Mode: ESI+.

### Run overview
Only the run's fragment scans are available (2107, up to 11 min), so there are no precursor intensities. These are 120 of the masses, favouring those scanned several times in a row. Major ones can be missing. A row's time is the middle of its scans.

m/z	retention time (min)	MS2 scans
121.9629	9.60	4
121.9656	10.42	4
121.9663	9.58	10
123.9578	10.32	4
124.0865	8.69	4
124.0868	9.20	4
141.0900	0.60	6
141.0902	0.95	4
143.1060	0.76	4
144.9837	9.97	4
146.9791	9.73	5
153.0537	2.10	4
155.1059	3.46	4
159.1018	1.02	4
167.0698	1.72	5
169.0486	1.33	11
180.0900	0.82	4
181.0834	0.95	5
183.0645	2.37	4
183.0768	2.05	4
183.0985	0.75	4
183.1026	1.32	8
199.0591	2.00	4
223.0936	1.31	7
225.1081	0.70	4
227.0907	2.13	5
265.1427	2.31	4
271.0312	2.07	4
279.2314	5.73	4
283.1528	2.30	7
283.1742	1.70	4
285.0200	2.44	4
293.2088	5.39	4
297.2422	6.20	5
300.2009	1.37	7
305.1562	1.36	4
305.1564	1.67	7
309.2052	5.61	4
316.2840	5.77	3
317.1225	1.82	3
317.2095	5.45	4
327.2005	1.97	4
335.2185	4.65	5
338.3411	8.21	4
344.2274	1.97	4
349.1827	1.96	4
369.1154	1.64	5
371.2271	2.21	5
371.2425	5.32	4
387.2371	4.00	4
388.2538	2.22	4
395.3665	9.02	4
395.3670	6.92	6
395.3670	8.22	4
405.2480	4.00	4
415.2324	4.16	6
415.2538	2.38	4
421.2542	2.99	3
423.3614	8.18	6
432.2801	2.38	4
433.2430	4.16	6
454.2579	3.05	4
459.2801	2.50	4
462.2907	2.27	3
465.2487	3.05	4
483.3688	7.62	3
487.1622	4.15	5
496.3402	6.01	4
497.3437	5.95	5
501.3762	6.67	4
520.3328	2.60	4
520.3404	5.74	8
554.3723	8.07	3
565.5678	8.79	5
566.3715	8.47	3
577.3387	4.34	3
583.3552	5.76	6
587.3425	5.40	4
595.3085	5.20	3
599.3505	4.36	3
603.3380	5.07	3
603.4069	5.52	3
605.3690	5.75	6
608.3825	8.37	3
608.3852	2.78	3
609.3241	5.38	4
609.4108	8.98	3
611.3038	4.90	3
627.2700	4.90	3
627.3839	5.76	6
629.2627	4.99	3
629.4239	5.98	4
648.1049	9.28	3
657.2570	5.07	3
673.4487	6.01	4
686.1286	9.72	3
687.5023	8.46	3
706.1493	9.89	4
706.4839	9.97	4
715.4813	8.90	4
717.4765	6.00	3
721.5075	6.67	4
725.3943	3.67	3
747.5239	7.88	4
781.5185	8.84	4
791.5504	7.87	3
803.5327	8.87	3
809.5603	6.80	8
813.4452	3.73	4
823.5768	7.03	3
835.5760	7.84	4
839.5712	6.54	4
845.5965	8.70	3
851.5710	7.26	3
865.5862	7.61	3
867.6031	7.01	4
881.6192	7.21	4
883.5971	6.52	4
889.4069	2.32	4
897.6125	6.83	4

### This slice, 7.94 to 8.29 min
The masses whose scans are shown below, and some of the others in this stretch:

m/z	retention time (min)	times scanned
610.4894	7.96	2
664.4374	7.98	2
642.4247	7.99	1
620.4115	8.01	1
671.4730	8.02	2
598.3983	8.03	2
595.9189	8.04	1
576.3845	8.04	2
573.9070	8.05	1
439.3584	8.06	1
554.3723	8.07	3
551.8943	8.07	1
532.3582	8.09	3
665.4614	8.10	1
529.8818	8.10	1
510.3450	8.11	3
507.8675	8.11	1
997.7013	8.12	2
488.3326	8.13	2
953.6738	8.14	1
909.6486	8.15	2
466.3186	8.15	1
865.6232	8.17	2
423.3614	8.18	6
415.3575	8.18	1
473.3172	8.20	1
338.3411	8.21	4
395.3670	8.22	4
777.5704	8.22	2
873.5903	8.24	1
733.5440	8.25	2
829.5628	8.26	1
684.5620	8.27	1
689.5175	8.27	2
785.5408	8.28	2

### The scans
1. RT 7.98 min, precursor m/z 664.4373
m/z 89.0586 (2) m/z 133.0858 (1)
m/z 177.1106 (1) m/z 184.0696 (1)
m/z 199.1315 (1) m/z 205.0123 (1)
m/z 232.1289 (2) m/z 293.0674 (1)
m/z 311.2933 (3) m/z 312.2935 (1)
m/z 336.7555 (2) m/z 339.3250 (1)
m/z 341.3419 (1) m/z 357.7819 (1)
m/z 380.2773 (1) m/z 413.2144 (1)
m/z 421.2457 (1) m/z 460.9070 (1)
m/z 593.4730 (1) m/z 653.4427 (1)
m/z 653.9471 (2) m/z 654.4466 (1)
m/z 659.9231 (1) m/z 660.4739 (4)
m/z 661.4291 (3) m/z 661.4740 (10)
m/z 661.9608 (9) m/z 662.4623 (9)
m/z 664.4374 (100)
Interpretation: Fragments with one fitting formula: 133.0858 C6H13O3+, 89.0586 C4H9O2+. Commonly read as 89.0586 (polyethylene glycol unit), though other structures fit.

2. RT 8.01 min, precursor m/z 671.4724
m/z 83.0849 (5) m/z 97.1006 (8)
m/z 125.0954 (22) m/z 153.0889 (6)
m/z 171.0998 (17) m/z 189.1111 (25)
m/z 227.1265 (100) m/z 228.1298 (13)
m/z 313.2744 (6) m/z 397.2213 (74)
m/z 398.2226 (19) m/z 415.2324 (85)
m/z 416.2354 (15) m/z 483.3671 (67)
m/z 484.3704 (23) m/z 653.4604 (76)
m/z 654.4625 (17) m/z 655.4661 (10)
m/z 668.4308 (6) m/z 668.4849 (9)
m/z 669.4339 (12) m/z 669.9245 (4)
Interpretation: Best ion formula, uncertain: C37H67O10+.
Assigned peaks: m/z 83.0849 C6H11+ | m/z 97.1006 C7H13+ | m/z 125.0954 C8H13O+ | m/z 189.1111 C9H17O4+ | m/z 227.1265 C12H19O4+ | m/z 397.2213 C21H33O7+ | m/z 415.2324 C21H35O8+ | m/z 483.3671 C28H51O6+ | m/z 653.4604 C37H65O9+ loss of H2O

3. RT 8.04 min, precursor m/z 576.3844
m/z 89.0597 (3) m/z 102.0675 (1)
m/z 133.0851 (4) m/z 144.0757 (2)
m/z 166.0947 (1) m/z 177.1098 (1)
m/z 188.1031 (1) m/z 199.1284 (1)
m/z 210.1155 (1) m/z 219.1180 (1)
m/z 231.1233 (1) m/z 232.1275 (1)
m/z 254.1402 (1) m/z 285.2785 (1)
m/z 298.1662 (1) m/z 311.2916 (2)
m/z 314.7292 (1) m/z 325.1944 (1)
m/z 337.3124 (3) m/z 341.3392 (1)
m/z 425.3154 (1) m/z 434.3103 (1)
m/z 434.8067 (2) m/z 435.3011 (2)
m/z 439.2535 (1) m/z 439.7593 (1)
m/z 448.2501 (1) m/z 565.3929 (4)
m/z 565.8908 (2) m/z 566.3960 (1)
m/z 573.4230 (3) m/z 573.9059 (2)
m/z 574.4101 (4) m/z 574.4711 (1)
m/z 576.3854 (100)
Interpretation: Fragments with one fitting formula: 144.0757 C5H10N3O2+, 89.0597 C4H9O2+. Commonly read as 89.0597 (polyethylene glycol unit), though other structures fit.

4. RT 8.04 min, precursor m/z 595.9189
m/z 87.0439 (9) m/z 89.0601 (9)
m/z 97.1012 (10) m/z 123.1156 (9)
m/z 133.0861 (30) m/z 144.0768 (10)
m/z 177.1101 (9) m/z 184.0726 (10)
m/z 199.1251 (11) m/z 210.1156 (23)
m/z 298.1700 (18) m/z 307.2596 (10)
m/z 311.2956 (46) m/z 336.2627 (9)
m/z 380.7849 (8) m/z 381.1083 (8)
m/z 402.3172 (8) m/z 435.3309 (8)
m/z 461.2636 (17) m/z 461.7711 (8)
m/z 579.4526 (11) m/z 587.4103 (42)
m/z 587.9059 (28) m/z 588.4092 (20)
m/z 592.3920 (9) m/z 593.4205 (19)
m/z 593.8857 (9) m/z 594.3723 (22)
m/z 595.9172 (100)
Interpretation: Fragments with one fitting formula: 123.1156 C9H15+, 97.1012 C7H13+, 87.0439 C4H7O2+.

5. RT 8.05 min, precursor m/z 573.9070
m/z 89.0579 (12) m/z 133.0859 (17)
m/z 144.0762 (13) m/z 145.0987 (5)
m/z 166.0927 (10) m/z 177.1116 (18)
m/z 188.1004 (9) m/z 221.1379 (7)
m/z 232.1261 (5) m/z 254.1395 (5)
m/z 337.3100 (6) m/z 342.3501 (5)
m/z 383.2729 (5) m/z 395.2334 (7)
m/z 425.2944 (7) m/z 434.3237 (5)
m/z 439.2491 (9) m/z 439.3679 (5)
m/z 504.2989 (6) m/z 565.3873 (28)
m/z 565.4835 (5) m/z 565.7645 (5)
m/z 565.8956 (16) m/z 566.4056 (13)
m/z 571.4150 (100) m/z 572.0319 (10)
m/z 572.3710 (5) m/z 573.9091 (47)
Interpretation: Fragments with one fitting formula: 144.0762 C5H10N3O2+, 133.0859 C6H13O3+. Commonly read as 133.0859 (polyethylene glycol unit), though other structures fit.

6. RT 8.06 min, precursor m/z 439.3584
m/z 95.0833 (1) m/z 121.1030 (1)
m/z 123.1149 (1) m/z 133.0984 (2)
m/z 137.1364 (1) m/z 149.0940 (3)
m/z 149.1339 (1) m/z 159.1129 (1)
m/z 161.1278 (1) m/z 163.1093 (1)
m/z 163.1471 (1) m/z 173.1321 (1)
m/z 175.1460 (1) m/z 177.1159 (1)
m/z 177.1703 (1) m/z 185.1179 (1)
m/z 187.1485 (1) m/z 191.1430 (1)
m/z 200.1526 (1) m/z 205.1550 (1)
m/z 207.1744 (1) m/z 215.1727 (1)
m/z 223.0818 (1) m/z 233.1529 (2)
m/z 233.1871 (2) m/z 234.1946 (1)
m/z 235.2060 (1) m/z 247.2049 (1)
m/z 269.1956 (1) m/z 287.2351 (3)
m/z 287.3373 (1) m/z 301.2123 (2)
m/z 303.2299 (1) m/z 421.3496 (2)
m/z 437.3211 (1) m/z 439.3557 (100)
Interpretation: Best ion formula, uncertain: C30H47O2+.

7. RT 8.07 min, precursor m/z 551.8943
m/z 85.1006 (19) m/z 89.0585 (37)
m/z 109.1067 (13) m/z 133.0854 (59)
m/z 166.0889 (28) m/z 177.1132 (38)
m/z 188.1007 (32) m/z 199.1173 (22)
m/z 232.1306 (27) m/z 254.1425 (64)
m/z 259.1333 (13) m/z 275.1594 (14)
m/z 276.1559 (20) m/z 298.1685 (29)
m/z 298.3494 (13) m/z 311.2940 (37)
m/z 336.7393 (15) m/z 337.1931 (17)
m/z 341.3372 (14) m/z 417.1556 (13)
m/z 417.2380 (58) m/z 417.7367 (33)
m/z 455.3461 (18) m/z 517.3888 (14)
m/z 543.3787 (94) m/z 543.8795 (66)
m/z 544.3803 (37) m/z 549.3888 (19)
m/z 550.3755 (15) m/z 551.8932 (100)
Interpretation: Fragments with one fitting formula: 133.0854 C6H13O3+, 85.1006 C6H13+. Commonly read as 133.0854 (polyethylene glycol unit), though other structures fit.

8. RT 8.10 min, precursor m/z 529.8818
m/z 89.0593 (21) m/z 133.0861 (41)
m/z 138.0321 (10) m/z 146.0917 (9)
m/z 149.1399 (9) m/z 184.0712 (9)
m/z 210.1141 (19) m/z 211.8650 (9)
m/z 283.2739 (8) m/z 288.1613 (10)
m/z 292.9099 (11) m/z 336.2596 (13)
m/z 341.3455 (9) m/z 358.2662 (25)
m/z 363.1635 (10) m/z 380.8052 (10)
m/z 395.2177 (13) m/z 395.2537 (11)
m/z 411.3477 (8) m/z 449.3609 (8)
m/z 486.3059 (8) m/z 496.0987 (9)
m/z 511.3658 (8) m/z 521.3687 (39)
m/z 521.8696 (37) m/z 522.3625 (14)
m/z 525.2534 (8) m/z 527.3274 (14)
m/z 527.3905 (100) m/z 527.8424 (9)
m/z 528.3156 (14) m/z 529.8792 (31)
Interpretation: Fragments with one fitting formula: 146.0917 C5H12N3O2+, 89.0593 C4H9O2+. Commonly read as 89.0593 (polyethylene glycol unit), though other structures fit.

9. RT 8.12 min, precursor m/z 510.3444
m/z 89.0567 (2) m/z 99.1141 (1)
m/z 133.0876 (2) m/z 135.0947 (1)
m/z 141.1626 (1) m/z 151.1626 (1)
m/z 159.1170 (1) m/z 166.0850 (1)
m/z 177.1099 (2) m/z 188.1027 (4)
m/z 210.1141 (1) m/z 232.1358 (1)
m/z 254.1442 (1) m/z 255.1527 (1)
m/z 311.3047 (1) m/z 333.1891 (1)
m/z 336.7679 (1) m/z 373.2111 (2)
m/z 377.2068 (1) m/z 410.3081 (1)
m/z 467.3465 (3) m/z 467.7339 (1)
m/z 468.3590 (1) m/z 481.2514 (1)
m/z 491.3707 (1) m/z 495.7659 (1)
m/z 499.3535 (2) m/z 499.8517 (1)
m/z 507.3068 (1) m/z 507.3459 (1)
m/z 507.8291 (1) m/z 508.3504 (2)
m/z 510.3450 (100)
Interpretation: Best ion formula, uncertain: C25H54NO5P2+. This scan alone may not settle the call.

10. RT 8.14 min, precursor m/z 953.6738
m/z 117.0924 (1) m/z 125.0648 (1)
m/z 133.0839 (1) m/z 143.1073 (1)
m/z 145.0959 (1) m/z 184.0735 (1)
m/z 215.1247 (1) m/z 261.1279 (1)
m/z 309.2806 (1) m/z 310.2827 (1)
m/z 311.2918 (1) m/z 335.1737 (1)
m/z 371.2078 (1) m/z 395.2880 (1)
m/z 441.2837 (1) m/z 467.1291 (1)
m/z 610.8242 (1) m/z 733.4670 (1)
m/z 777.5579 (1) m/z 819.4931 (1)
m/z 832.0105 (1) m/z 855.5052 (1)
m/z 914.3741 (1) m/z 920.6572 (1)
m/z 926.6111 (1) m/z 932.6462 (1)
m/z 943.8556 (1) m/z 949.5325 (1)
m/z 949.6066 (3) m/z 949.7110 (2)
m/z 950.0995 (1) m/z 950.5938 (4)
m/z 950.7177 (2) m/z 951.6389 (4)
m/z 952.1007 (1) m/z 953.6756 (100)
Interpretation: Best ion formula, uncertain: C48H98NaO16+. Another ion of the same compound would help confirm this.

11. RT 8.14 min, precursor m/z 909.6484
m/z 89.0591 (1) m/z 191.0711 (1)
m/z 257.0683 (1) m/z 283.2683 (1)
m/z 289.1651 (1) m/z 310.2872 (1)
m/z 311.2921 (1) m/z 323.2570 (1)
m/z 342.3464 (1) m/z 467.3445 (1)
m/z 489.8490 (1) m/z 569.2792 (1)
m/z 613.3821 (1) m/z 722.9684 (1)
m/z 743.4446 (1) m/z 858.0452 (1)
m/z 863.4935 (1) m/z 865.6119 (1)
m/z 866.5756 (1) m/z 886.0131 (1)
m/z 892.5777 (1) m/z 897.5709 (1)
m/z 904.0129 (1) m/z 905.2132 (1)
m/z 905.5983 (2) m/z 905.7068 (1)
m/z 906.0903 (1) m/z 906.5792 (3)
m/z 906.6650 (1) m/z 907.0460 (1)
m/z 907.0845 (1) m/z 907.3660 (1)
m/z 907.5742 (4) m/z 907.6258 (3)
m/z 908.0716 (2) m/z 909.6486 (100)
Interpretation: Best ion formula, uncertain: C46H94NaO15+. Another ion of the same compound would help confirm this.

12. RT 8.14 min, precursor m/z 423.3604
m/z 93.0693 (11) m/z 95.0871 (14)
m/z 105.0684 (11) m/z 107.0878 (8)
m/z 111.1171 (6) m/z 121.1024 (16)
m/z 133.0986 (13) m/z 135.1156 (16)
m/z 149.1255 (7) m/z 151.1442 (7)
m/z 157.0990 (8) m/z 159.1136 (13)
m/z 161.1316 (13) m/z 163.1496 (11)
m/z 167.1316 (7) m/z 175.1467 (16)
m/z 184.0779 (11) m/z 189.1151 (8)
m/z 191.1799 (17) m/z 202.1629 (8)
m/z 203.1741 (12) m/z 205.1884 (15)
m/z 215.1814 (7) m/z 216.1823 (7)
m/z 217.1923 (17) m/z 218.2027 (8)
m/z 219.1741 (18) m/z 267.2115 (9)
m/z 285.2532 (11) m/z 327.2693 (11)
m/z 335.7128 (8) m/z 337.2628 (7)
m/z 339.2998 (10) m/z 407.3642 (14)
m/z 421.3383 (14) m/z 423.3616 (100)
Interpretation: Composition C30H47O+; not identified further. This scan alone may not settle the call.

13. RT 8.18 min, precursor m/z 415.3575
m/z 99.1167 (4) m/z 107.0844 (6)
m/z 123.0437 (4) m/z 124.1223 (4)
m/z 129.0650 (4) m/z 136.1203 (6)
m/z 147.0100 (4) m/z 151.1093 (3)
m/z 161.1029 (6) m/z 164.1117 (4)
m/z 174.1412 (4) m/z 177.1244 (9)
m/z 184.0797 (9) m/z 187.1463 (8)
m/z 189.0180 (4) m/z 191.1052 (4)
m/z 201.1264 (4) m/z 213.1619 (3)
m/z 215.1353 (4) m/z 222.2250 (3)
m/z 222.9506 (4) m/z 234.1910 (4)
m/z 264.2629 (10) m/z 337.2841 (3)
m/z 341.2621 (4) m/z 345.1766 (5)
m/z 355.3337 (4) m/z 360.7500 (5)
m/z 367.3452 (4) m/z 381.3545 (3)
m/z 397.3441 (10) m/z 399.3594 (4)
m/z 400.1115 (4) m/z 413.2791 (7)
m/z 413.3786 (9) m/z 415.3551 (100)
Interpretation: Composition C28H47O2+; not identified further.

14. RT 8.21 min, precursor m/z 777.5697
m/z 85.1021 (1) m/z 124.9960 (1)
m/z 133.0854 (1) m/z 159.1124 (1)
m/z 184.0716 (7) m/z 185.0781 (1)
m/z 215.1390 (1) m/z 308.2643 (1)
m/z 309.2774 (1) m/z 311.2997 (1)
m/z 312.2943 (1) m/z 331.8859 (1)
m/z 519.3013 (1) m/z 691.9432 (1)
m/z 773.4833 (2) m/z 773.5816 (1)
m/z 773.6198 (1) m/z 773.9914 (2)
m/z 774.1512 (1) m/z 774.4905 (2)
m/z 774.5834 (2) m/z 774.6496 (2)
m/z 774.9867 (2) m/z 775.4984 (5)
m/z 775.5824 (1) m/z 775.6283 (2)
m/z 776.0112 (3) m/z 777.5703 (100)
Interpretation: Fragments with one fitting formula: 159.1124 C7H15N2O2+, 133.0854 C6H13O3+. Commonly read as 133.0854 (polyethylene glycol unit), though other structures fit.

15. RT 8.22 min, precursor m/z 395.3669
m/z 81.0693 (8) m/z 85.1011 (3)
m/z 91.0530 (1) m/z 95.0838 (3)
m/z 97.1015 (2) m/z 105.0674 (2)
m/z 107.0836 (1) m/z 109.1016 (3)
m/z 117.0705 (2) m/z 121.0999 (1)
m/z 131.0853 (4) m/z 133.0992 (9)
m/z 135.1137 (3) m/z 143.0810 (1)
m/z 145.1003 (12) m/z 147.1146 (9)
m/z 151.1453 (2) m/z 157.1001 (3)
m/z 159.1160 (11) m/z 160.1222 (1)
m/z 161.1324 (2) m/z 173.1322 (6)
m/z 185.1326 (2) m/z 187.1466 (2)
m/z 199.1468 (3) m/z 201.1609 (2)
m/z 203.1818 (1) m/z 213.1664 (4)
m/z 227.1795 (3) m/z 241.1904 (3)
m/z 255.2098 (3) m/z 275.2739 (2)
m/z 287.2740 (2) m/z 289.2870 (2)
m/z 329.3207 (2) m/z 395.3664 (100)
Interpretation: Best ion formula, uncertain: C29H47+. (p = 0.88).
Candidates, with the chance of each: Ikshusterol, CCC(CCC(C)C1CCC2C3C(O)C=C4CC(O)CCC4(C)C3CCC12C)C(C)C as [M+H-2H2O]+ (0.19) | Stigmast-4-ene-3,6-diol, CCC(CCC(C)C1CCC2C3CC(O)C4=CC(O)CCC4(C)C3CCC12C)C(C)C as [M+H-2H2O]+ (0.04) | CCC(CCC(C)C1CCC2C3C=CC4=CC=CCC4(C)C3CCC12C)C(C)C as [M+H]+ (0.04) | none of these (0.73)
Assigned peaks: m/z 81.0693 C6H9+ | m/z 85.1011 C6H13+ | m/z 91.0530 C7H7+ | m/z 97.1015 C7H13+ | m/z 109.1016 C8H13+ | m/z 121.0999 C9H13+ | m/z 131.0853 C10H11+ | m/z 145.1003 C11H13+ | m/z 157.1001 C12H13+ | m/z 159.1160 C12H15+ | m/z 161.1324 C12H17+ | m/z 173.1322 C13H17+ | m/z 185.1326 C14H17+ | m/z 187.1466 C14H19+ | m/z 199.1468 C15H19+ | m/z 227.1795 C17H23+ | m/z 255.2098 C19H27+ | m/z 289.2870 C21H37+ | m/z 395.3664 C29H47+ (precursor)

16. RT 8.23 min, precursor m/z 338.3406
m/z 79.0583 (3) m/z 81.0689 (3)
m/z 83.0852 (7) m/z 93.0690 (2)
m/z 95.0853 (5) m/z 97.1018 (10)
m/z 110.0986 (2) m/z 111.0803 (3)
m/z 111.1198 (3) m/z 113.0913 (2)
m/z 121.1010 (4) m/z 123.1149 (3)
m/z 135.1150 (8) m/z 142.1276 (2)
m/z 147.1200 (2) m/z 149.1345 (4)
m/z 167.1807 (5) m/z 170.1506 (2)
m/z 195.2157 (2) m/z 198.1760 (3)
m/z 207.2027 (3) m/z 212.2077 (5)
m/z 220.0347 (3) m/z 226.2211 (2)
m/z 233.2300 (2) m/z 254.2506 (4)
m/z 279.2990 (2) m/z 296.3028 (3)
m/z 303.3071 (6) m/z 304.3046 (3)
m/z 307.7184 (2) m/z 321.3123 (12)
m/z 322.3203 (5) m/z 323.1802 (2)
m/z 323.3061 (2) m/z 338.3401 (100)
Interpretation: Composition C22H44NO+; not identified further.

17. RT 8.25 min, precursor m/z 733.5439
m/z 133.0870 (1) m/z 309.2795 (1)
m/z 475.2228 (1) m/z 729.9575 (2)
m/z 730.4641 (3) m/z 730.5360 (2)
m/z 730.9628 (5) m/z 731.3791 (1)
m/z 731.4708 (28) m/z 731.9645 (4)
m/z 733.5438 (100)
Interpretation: Best ion formula, uncertain: C38H78NaO11+. Another ion of the same compound would help confirm this.

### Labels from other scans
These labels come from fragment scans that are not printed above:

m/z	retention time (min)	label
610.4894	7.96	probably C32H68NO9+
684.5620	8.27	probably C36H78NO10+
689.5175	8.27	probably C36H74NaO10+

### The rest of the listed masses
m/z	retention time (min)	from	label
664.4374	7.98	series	likely an ethoxylated polymer, in a series 44.026 Da apart in neutral mass
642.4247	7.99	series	likely an ethoxylated polymer, in a series 44.026 Da apart in neutral mass
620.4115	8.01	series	likely an ethoxylated polymer, in a series 44.026 Da apart in neutral mass
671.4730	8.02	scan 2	tentatively C37H67O10+
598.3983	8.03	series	likely an ethoxylated polymer, in a series 44.026 Da apart in neutral mass
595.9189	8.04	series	likely an ethoxylated polymer, in a series 44.026 Da apart in neutral mass
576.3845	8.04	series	likely an ethoxylated polymer, in a series 44.026 Da apart in neutral mass
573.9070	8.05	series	likely an ethoxylated polymer, in a series 44.026 Da apart in neutral mass
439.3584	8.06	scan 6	tentatively C30H47O2+
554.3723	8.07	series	likely an ethoxylated polymer, in a series 44.026 Da apart in neutral mass
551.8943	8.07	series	likely an ethoxylated polymer, in a series 44.026 Da apart in neutral mass
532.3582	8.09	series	likely an ethoxylated polymer, in a series 44.026 Da apart in neutral mass
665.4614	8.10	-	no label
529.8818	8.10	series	likely an ethoxylated polymer, in a series 44.026 Da apart in neutral mass
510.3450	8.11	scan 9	tentatively C25H54NO5P2+, in a PEG-type series, so probably a contaminant
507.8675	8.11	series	likely an ethoxylated polymer, in a series 44.026 Da apart in neutral mass
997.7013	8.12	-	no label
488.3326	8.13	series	likely an ethoxylated polymer, in a series 44.026 Da apart in neutral mass
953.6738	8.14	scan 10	tentatively C48H98NaO16+
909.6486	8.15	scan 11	tentatively C46H94NaO15+
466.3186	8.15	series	likely an ethoxylated polymer, in a series 44.026 Da apart in neutral mass
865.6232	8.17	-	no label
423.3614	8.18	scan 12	probably C30H47O+
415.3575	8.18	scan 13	probably C28H47O2+
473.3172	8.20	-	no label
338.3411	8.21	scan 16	probably C22H44NO+
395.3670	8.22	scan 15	tentatively C29H47+
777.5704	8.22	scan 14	no label
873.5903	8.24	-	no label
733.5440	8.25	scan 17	tentatively C38H78NaO11+
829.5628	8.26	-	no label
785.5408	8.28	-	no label